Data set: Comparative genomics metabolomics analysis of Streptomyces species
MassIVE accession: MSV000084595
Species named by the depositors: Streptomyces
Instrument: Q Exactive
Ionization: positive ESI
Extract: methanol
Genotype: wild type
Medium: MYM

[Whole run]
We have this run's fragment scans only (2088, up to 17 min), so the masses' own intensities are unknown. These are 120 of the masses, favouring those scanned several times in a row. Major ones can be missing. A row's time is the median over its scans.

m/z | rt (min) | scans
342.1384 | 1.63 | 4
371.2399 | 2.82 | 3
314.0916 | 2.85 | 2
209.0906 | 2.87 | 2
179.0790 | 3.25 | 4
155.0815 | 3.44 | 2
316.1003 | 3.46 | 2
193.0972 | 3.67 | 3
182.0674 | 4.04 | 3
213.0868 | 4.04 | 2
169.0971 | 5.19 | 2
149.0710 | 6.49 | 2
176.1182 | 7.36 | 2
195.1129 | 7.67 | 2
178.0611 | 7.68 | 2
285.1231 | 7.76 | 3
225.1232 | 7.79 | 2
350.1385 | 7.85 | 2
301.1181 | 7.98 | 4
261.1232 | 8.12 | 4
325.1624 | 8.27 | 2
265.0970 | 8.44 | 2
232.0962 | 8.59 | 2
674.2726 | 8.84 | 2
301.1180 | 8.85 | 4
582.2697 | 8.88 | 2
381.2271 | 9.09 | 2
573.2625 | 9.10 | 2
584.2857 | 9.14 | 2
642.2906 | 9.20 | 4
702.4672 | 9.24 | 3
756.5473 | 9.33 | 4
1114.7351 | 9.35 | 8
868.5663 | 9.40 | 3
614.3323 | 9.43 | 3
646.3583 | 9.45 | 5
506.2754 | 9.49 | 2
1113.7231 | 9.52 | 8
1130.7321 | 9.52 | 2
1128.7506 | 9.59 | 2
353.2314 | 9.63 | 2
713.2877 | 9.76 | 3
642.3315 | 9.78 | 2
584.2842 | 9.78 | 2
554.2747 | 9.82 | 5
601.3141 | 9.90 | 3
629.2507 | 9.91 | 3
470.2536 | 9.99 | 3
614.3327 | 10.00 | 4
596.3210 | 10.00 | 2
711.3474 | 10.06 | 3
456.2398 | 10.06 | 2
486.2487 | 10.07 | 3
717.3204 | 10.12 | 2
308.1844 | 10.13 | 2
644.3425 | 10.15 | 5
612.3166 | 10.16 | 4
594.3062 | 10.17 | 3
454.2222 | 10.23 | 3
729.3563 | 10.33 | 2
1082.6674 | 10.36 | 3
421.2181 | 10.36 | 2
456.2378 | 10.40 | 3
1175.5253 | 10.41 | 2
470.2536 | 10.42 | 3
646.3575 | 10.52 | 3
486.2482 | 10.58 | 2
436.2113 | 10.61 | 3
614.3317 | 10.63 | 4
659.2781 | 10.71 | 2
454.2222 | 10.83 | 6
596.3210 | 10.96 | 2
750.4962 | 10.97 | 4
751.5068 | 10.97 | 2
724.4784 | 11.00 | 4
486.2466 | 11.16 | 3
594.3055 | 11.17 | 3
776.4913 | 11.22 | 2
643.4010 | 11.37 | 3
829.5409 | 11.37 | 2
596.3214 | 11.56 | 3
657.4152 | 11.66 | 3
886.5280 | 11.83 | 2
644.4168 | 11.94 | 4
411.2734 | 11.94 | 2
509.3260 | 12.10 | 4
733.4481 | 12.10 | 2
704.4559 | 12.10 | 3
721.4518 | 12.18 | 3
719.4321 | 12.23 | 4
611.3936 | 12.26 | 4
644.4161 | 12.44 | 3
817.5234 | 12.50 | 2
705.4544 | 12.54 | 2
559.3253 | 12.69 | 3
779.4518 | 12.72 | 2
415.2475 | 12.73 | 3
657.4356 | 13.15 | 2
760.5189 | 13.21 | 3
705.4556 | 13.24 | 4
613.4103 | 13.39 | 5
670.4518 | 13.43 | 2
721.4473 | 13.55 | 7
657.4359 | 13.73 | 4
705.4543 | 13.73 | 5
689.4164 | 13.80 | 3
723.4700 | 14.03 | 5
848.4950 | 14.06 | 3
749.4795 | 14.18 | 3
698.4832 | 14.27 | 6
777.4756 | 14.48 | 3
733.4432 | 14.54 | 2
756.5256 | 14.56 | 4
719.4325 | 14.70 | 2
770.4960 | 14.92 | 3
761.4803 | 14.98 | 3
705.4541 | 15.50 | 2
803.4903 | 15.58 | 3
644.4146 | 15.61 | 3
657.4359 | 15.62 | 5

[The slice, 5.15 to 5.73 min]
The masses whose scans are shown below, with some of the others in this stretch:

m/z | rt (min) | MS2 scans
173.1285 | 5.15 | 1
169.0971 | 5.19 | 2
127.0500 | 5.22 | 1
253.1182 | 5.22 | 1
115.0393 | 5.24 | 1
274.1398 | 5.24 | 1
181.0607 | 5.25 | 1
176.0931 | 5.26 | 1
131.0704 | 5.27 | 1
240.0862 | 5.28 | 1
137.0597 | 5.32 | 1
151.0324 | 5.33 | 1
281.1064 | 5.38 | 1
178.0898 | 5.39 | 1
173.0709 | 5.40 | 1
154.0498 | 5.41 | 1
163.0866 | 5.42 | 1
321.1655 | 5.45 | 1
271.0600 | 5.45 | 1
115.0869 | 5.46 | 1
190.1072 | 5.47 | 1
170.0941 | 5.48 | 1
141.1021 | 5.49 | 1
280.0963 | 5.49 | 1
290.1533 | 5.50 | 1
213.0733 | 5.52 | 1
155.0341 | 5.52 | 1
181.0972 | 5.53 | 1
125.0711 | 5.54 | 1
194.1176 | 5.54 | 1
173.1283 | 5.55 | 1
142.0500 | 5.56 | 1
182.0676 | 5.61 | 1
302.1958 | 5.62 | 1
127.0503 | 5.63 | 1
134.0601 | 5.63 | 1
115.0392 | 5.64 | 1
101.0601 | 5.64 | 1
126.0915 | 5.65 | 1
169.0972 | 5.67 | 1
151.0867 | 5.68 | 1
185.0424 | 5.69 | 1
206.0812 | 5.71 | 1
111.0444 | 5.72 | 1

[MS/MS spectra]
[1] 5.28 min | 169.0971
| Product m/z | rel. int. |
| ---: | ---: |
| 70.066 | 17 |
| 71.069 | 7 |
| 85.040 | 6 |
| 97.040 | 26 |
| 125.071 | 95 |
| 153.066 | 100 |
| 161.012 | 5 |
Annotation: Ion C8H13N2O2+, likely [M+H]+ of C8H12N2O2; structure open.
Peak assignments:
  70.066 C4H8N+ (C4H5NO2 lost)
  85.040 C3H5N2O+ (C5H8O lost)
  97.040 C4H5N2O+ (C4H8O lost)
  125.071 C6H9N2O+ (C2H4O lost)
  153.066 C7H9N2O2+ (CH4 lost)

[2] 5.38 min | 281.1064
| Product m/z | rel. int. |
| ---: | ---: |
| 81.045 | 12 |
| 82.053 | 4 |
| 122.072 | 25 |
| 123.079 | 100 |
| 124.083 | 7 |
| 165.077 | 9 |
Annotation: Tentatively Cc1ncc(Cn2c(C)c(CCO)sc2=O)c(N)n1 (C12H16N4O2S, [M+H]+).
Ranked candidates for C12H16N4O2S [M+H]+:
  Cc1ncc(Cn2c(C)c(CCO)sc2=O)c(N)n1 0.66
  none of these 0.34
Peak assignments:
  81.045 C4H5N2+
  122.072 C6H8N3+ (C6H9NO2S lost)
  123.079 C6H9N3+•
  165.077 C7H9N4O+ (C5H8OS lost)

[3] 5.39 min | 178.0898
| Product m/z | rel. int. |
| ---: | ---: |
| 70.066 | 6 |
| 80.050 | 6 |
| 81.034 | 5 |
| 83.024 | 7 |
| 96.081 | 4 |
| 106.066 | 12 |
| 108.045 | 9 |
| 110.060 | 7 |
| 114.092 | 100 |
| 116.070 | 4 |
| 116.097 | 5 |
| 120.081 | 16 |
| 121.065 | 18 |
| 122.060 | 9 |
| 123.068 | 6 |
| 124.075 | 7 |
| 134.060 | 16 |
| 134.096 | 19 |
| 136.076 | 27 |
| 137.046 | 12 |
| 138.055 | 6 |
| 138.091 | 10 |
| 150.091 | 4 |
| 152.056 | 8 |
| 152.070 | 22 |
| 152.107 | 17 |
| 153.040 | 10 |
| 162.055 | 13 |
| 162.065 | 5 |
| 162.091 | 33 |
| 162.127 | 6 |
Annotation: Fragments with one fitting formula: 114.092 C6H12NO+, 70.066 C4H8N+.

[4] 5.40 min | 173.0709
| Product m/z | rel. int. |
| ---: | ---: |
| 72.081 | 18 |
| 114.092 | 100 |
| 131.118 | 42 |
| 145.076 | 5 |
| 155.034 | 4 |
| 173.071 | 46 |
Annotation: Tentative composition C10H9N2O+. This ion alone may not settle the call. Much of the strong signal is not assigned to this ion.

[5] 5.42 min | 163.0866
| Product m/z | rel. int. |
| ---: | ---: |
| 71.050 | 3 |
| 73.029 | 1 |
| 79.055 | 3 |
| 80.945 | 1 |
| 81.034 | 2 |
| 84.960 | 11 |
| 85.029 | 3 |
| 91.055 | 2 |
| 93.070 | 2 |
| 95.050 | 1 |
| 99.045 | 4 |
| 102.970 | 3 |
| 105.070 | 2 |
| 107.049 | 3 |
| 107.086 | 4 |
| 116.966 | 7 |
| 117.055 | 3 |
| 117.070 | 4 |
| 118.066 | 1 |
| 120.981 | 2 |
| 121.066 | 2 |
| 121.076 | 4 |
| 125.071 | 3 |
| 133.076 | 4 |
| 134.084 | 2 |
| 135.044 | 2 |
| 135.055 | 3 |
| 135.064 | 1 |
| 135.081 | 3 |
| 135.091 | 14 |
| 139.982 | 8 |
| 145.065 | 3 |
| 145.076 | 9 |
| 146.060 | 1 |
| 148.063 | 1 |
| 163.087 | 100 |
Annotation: Ion C9H11N2O+, likely [M+H]+ of C9H10N2O; structure open.
Peak assignments:
  71.050 C4H7O+ (C5H4N2 lost)
  79.055 C6H7+ (C3H4N2O lost)
  81.034 C5H5O+ (C4H6N2 lost)
  91.055 C7H7+ (C2H4N2O lost)
  93.070 C7H9+ (C2H2N2O lost)
  95.050 C6H7O+ (C3H4N2 lost)
  105.070 C8H9+ (CH2N2O lost)
  107.049 C7H7O+ (C2H4N2 lost)
  107.086 C8H11+ (CN2O lost)
  118.066 C8H8N+ (CH3NO lost)
  121.066 C8H9O+ (CH2N2 lost)
  121.076 C7H9N2+ (C2H2O lost)
  125.071 C6H9N2O+ (C3H2 lost)
  133.076 C8H9N2+ (CH2O lost)
  134.084 C8H10N2+•
  135.055 C7H7N2O+ (C2H4 lost)
  135.091 C8H11N2+ (CO lost)
  145.076 C9H9N2+ (H2O lost)
  146.060 C9H8NO+ (NH3 lost)
  163.087 precursor

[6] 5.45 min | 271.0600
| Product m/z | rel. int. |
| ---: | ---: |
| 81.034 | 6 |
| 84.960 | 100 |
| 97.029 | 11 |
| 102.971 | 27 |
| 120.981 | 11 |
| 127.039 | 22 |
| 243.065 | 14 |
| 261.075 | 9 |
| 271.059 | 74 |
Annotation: Mass differences fit CO to 243.065. Fragments with one fitting formula: 97.029 C5H5O2+, 81.034 C5H5O+.

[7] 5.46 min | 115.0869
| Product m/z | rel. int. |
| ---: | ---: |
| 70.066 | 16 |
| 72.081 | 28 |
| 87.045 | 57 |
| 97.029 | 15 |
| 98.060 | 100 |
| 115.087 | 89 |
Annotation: Ion C5H11N2O+, likely [M+H]+ of C5H10N2O; structure open.
Ranked candidates for C5H10N2O [M+H]+:
  1,3-diazepan-2-one, O=C1NCCCCN1 0.16
  pyrrolidine-1-carboxamide, NC(=O)N1CCCC1 0.08
  none of these 0.76
Peak assignments:
  70.066 C4H8N+ (CH3NO lost)
  72.081 C4H10N+ (HNCO lost)
  98.060 C5H8NO+ (NH3 lost)
  115.087 precursor

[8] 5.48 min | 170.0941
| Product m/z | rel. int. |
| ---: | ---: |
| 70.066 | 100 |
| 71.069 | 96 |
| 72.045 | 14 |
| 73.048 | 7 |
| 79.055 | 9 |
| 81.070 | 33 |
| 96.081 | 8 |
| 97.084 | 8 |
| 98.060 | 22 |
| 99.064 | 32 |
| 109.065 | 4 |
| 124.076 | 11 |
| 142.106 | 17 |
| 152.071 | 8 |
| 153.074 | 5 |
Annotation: Fragments with one fitting formula: 124.076 C7H10NO+, 98.060 C5H8NO+, 96.081 C6H10N+, 81.070 C6H9+, 79.055 C6H7+, 72.045 C3H6NO+, 70.066 C4H8N+. Possible markers: 70.066 (proline immonium).

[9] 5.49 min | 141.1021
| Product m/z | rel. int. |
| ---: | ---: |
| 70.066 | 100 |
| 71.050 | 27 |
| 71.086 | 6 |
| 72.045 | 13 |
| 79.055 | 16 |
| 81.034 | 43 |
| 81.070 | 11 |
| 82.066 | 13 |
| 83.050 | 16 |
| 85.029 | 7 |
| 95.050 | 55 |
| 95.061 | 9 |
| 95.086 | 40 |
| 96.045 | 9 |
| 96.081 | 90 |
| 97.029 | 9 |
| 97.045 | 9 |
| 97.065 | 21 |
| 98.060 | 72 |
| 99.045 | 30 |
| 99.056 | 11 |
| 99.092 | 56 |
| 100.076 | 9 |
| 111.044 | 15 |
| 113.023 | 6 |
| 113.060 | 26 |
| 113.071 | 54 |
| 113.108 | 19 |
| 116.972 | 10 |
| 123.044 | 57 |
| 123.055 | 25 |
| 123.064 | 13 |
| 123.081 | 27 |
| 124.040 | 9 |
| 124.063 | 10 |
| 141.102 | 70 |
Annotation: Ion C7H13N2O+, likely [M+H]+ of C7H12N2O; structure open.
Peak assignments:
  70.066 C4H8N+ (C3H5NO lost)
  71.050 C4H7O+ (C3H6N2 lost)
  71.086 C5H11+ (C2H2N2O lost)
  72.045 C3H6NO+ (C4H7N lost)
  79.055 C6H7+ (CH6N2O lost)
  81.034 C5H5O+ (C2H8N2 lost)
  81.070 C6H9+ (CH4N2O lost)
  82.066 C5H8N+ (C2H5NO lost)
  83.050 C5H7O+ (C2H6N2 lost)
  95.050 C6H7O+ (CH6N2 lost)
  95.061 C5H7N2+ (C2H6O lost)
  96.045 C5H6NO+ (C2H7N lost)
  96.081 C6H10N+ (CH3NO lost)
  97.065 C6H9O+ (CH4N2 lost)
  98.060 C5H8NO+ (C2H5N lost)
  99.056 C4H7N2O+ (C3H6 lost)
  99.092 C5H11N2+ (C2H2O lost)
  100.076 C5H10NO+ (C2H3N lost)
  113.071 C5H9N2O+ (C2H4 lost)
  113.108 C6H13N2+ (CO lost)
  141.102 precursor

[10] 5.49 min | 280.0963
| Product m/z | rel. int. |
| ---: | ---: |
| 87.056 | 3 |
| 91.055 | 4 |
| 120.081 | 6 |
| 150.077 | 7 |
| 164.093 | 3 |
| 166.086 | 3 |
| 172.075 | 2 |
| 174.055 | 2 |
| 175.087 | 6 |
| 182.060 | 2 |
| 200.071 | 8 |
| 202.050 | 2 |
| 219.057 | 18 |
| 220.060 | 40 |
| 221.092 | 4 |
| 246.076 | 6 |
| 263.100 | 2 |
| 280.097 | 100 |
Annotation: Fragments with one fitting formula: 164.093 C7H10N5+, 150.077 C6H8N5+, 120.081 C8H10N+, 91.055 C7H7+, 87.056 C3H7N2O+.

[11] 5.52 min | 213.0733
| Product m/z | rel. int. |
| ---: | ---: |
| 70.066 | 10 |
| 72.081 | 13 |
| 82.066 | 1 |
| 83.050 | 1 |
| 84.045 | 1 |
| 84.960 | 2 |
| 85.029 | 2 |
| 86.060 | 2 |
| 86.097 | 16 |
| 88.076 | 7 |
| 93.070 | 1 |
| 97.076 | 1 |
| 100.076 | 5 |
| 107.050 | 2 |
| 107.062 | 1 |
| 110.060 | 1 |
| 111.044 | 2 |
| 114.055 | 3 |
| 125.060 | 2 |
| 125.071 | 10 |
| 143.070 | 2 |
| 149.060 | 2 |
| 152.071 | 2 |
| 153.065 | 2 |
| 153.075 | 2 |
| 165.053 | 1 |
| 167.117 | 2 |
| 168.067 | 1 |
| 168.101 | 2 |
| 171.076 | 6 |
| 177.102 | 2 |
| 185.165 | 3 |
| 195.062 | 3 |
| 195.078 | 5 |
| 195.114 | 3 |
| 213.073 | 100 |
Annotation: Mass differences fit H2O to 195.062. Fragments with one fitting formula: 171.076 C7H11N2O3+, 143.070 C7H11O3+, 110.060 C6H8NO+, 97.076 C5H9N2+, 85.029 C4H5O2+, 84.045 C4H6NO+, 83.050 C5H7O+, 82.066 C5H8N+.

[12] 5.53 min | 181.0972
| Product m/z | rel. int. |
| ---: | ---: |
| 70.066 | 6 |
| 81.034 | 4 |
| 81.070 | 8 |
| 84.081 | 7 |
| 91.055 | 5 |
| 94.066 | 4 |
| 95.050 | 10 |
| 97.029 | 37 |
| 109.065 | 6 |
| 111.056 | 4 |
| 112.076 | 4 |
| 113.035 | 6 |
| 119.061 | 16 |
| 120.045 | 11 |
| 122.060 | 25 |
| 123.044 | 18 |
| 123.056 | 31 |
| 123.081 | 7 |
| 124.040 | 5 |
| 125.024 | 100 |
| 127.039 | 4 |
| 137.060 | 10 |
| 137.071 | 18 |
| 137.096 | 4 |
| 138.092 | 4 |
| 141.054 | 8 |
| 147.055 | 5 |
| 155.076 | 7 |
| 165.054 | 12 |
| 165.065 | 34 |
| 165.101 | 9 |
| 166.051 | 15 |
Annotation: Tentative composition C9H13N2O2+. A better scan would help confirm this.
Peak assignments:
  70.066 C4H8N+ (C5H5NO2 lost)
  81.034 C5H5O+ (C4H8N2O lost)
  81.070 C6H9+ (C3H4N2O2 lost)
  84.081 C5H10N+ (C4H3NO2 lost)
  91.055 C7H7+ (C2H6N2O2 lost)
  94.066 C6H8N+ (C3H5NO2 lost)
  95.050 C6H7O+ (C3H6N2O lost)
  97.029 C5H5O2+ (C4H8N2 lost)
  109.065 C7H9O+ (C2H4N2O lost)
  111.056 C5H7N2O+ (C4H6O lost)
  112.076 C6H10NO+ (C3H3NO lost)
  113.035 C4H5N2O2+ (C5H8 lost)
  119.061 C7H7N2+ (C2H6O2 lost)
  120.045 C7H6NO+ (C2H7NO lost)
  122.060 C7H8NO+ (C2H5NO lost)
  123.044 C7H7O2+ (C2H6N2 lost)
  123.056 C6H7N2O+ (C3H6O lost)
  123.081 C8H11O+ (CH2N2O lost)
  124.040 C6H6NO2+ (C3H7N lost)
  137.060 C8H9O2+ (CH4N2 lost)
  137.071 C7H9N2O+ (C2H4O lost)
  138.092 C8H12NO+ (HNCO lost)
  147.055 C8H7N2O+
  165.065 C8H9N2O2+ (CH4 lost)

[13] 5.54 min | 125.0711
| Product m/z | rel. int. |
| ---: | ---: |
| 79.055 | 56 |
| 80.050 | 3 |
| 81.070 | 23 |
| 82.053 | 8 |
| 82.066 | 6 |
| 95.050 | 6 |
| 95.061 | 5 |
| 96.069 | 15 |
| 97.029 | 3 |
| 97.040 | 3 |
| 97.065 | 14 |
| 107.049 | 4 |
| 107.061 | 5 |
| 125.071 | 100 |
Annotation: The ion is C6H9N2O+.

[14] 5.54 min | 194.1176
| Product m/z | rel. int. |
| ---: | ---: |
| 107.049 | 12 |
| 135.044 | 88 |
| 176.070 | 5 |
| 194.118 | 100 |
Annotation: [M]+ of C11H16NO2; a weak lead is (4-carboxyphenyl)methyl-trimethylazanium, C[N+](C)(C)Cc1ccc(C(=O)O)cc1 or something close to it.
Ranked candidates for C11H16NO2 [M]+:
  (4-carboxyphenyl)methyl-trimethylazanium, C[N+](C)(C)Cc1ccc(C(=O)O)cc1 0.33
  (3-carboxyphenyl)methyl-trimethylazanium, C[N+](C)(C)Cc1cccc(C(=O)O)c1 0.06
  none of these 0.61
Peak assignments:
  107.049 C7H7O+ (C4H9NO lost)
  135.044 C8H7O2+ (C3H9N lost)
  194.118 precursor

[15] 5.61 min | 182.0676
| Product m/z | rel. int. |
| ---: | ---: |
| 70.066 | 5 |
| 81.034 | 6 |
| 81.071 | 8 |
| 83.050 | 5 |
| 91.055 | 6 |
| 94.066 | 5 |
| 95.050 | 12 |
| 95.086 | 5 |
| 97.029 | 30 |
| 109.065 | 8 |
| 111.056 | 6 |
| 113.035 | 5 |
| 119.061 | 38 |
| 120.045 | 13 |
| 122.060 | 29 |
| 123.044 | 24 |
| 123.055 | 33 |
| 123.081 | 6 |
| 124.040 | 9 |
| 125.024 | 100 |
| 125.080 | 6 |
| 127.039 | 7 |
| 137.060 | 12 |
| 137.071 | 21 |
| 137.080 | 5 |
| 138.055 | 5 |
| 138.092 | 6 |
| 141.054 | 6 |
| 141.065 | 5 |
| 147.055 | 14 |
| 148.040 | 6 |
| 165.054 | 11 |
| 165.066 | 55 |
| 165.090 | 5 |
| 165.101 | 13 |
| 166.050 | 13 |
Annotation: Fragments with one fitting formula: 165.066 C8H9N2O2+, 137.071 C7H9N2O+, 127.039 C6H7O3+, 125.024 C6H5O3+, 124.040 C6H6NO2+, 123.055 C6H7N2O+, 123.044 C7H7O2+, 122.060 C7H8NO+, 119.061 C7H7N2+, 111.056 C5H7N2O+, 109.065 C7H9O+, 91.055 C7H7+.

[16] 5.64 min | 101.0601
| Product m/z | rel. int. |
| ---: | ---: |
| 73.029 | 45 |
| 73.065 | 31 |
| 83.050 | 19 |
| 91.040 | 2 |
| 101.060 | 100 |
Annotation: Ion C5H9O2+, likely [M+H]+ of C5H8O2; structure open.
Ranked candidates for C5H8O2 [M+H]+:
  2(3H)-Furanone, dihydro-3-methyl-, (R)-, CC1CCOC1=O 0.07
  Gamma-Valerolactone, CC1CCC(=O)O1 0.07
  1,5-dioxaspiro[3.3]heptane, C1CC2(CCO2)O1 0.07
  2-ethenyloxetan-2-ol, C=CC1(O)CCO1 0.07
  Ethyl acrylate, C=CC(=O)OCC 0.06
  none of these 0.66
Peak assignments:
  73.029 C3H5O2+ (C2H4 lost)
  73.065 C4H9O+ (CO lost)
  83.050 C5H7O+ (H2O lost)
  101.060 precursor

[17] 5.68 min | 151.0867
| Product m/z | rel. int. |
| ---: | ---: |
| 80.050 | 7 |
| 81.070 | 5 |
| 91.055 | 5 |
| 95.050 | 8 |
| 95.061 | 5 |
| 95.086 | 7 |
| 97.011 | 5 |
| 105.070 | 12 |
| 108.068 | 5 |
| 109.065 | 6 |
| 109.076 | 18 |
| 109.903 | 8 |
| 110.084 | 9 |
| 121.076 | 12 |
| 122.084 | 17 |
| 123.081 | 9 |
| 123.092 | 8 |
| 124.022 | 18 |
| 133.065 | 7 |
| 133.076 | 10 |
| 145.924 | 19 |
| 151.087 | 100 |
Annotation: Ion C8H11N2O+, likely [M+H]+ of C8H10N2O; structure open.
Peak assignments:
  80.050 C5H6N+ (C3H5NO lost)
  81.070 C6H9+ (C2H2N2O lost)
  91.055 C7H7+ (CH4N2O lost)
  95.050 C6H7O+ (C2H4N2 lost)
  95.061 C5H7N2+ (C3H4O lost)
  95.086 C7H11+ (CN2O lost)
  108.068 C6H8N2+•
  109.065 C7H9O+ (CH2N2 lost)
  109.076 C6H9N2+ (C2H2O lost)
  121.076 C7H9N2+ (CH2O lost)
  122.084 C7H10N2+•
  123.092 C7H11N2+ (CO lost)
  133.076 C8H9N2+ (H2O lost)
  151.087 precursor

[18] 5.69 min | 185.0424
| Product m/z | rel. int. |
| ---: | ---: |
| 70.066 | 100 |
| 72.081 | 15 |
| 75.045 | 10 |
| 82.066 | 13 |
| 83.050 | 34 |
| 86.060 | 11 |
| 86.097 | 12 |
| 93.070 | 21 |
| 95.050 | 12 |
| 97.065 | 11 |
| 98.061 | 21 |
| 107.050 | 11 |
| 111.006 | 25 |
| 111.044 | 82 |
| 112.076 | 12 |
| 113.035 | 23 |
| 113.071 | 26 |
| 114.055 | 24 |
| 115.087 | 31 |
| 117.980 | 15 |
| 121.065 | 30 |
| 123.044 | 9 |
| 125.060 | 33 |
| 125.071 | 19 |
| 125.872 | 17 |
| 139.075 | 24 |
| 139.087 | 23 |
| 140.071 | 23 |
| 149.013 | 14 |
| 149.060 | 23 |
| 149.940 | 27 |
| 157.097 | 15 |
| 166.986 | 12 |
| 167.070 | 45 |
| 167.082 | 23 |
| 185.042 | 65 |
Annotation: Fragments with one fitting formula: 113.035 C4H5N2O2+, 83.050 C5H7O+, 75.045 C3H7O2+.

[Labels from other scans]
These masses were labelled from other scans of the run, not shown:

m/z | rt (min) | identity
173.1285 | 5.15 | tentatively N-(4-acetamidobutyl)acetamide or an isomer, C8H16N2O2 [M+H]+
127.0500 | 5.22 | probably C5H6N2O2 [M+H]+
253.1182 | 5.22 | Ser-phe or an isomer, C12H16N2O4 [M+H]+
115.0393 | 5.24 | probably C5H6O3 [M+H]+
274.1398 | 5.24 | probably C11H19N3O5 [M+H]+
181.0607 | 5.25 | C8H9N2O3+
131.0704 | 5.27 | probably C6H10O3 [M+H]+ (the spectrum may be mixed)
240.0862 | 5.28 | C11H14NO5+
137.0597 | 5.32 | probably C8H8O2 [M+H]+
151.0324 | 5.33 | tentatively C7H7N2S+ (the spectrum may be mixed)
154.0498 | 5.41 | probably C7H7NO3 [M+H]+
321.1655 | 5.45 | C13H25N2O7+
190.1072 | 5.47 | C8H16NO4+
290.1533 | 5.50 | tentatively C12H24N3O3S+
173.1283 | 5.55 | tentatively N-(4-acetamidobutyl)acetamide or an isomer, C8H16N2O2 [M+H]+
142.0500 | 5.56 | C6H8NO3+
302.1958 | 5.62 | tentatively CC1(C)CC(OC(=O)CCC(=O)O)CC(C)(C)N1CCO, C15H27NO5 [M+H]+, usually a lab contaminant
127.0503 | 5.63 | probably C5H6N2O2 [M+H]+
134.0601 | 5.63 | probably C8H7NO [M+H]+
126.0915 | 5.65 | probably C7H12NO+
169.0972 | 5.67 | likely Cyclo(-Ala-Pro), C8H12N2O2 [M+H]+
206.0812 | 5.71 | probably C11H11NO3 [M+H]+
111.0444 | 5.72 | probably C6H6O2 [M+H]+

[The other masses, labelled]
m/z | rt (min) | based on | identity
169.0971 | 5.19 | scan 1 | probably C8H12N2O2 [M+H]+
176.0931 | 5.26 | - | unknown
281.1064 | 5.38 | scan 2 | tentatively Cc1ncc(Cn2c(C)c(CCO)sc2=O)c(N)n1, C12H16N4O2S [M+H]+
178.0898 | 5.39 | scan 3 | unknown
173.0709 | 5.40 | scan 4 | tentatively C10H9N2O+ (the spectrum may be mixed)
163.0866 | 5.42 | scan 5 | probably C9H10N2O [M+H]+
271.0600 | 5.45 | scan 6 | unknown
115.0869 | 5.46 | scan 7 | probably C5H10N2O [M+H]+
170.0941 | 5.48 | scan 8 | unknown
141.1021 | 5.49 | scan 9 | probably C7H12N2O [M+H]+
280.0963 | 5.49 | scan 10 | unknown
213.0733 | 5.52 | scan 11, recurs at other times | unknown (perhaps background, or a peak's tail)
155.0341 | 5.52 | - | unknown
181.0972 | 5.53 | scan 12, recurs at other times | tentatively C9H13N2O2+ (perhaps background, or a peak's tail)
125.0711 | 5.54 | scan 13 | probably C6H9N2O+
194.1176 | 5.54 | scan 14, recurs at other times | tentatively (4-carboxyphenyl)methyl-trimethylazanium or an isomer, C11H16NO2 [M]+, usually a lab contaminant (perhaps background, or a peak's tail)
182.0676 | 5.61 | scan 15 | unknown
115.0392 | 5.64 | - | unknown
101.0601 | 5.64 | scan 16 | probably C5H8O2 [M+H]+
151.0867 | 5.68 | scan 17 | probably C8H10N2O [M+H]+
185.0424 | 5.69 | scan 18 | unknown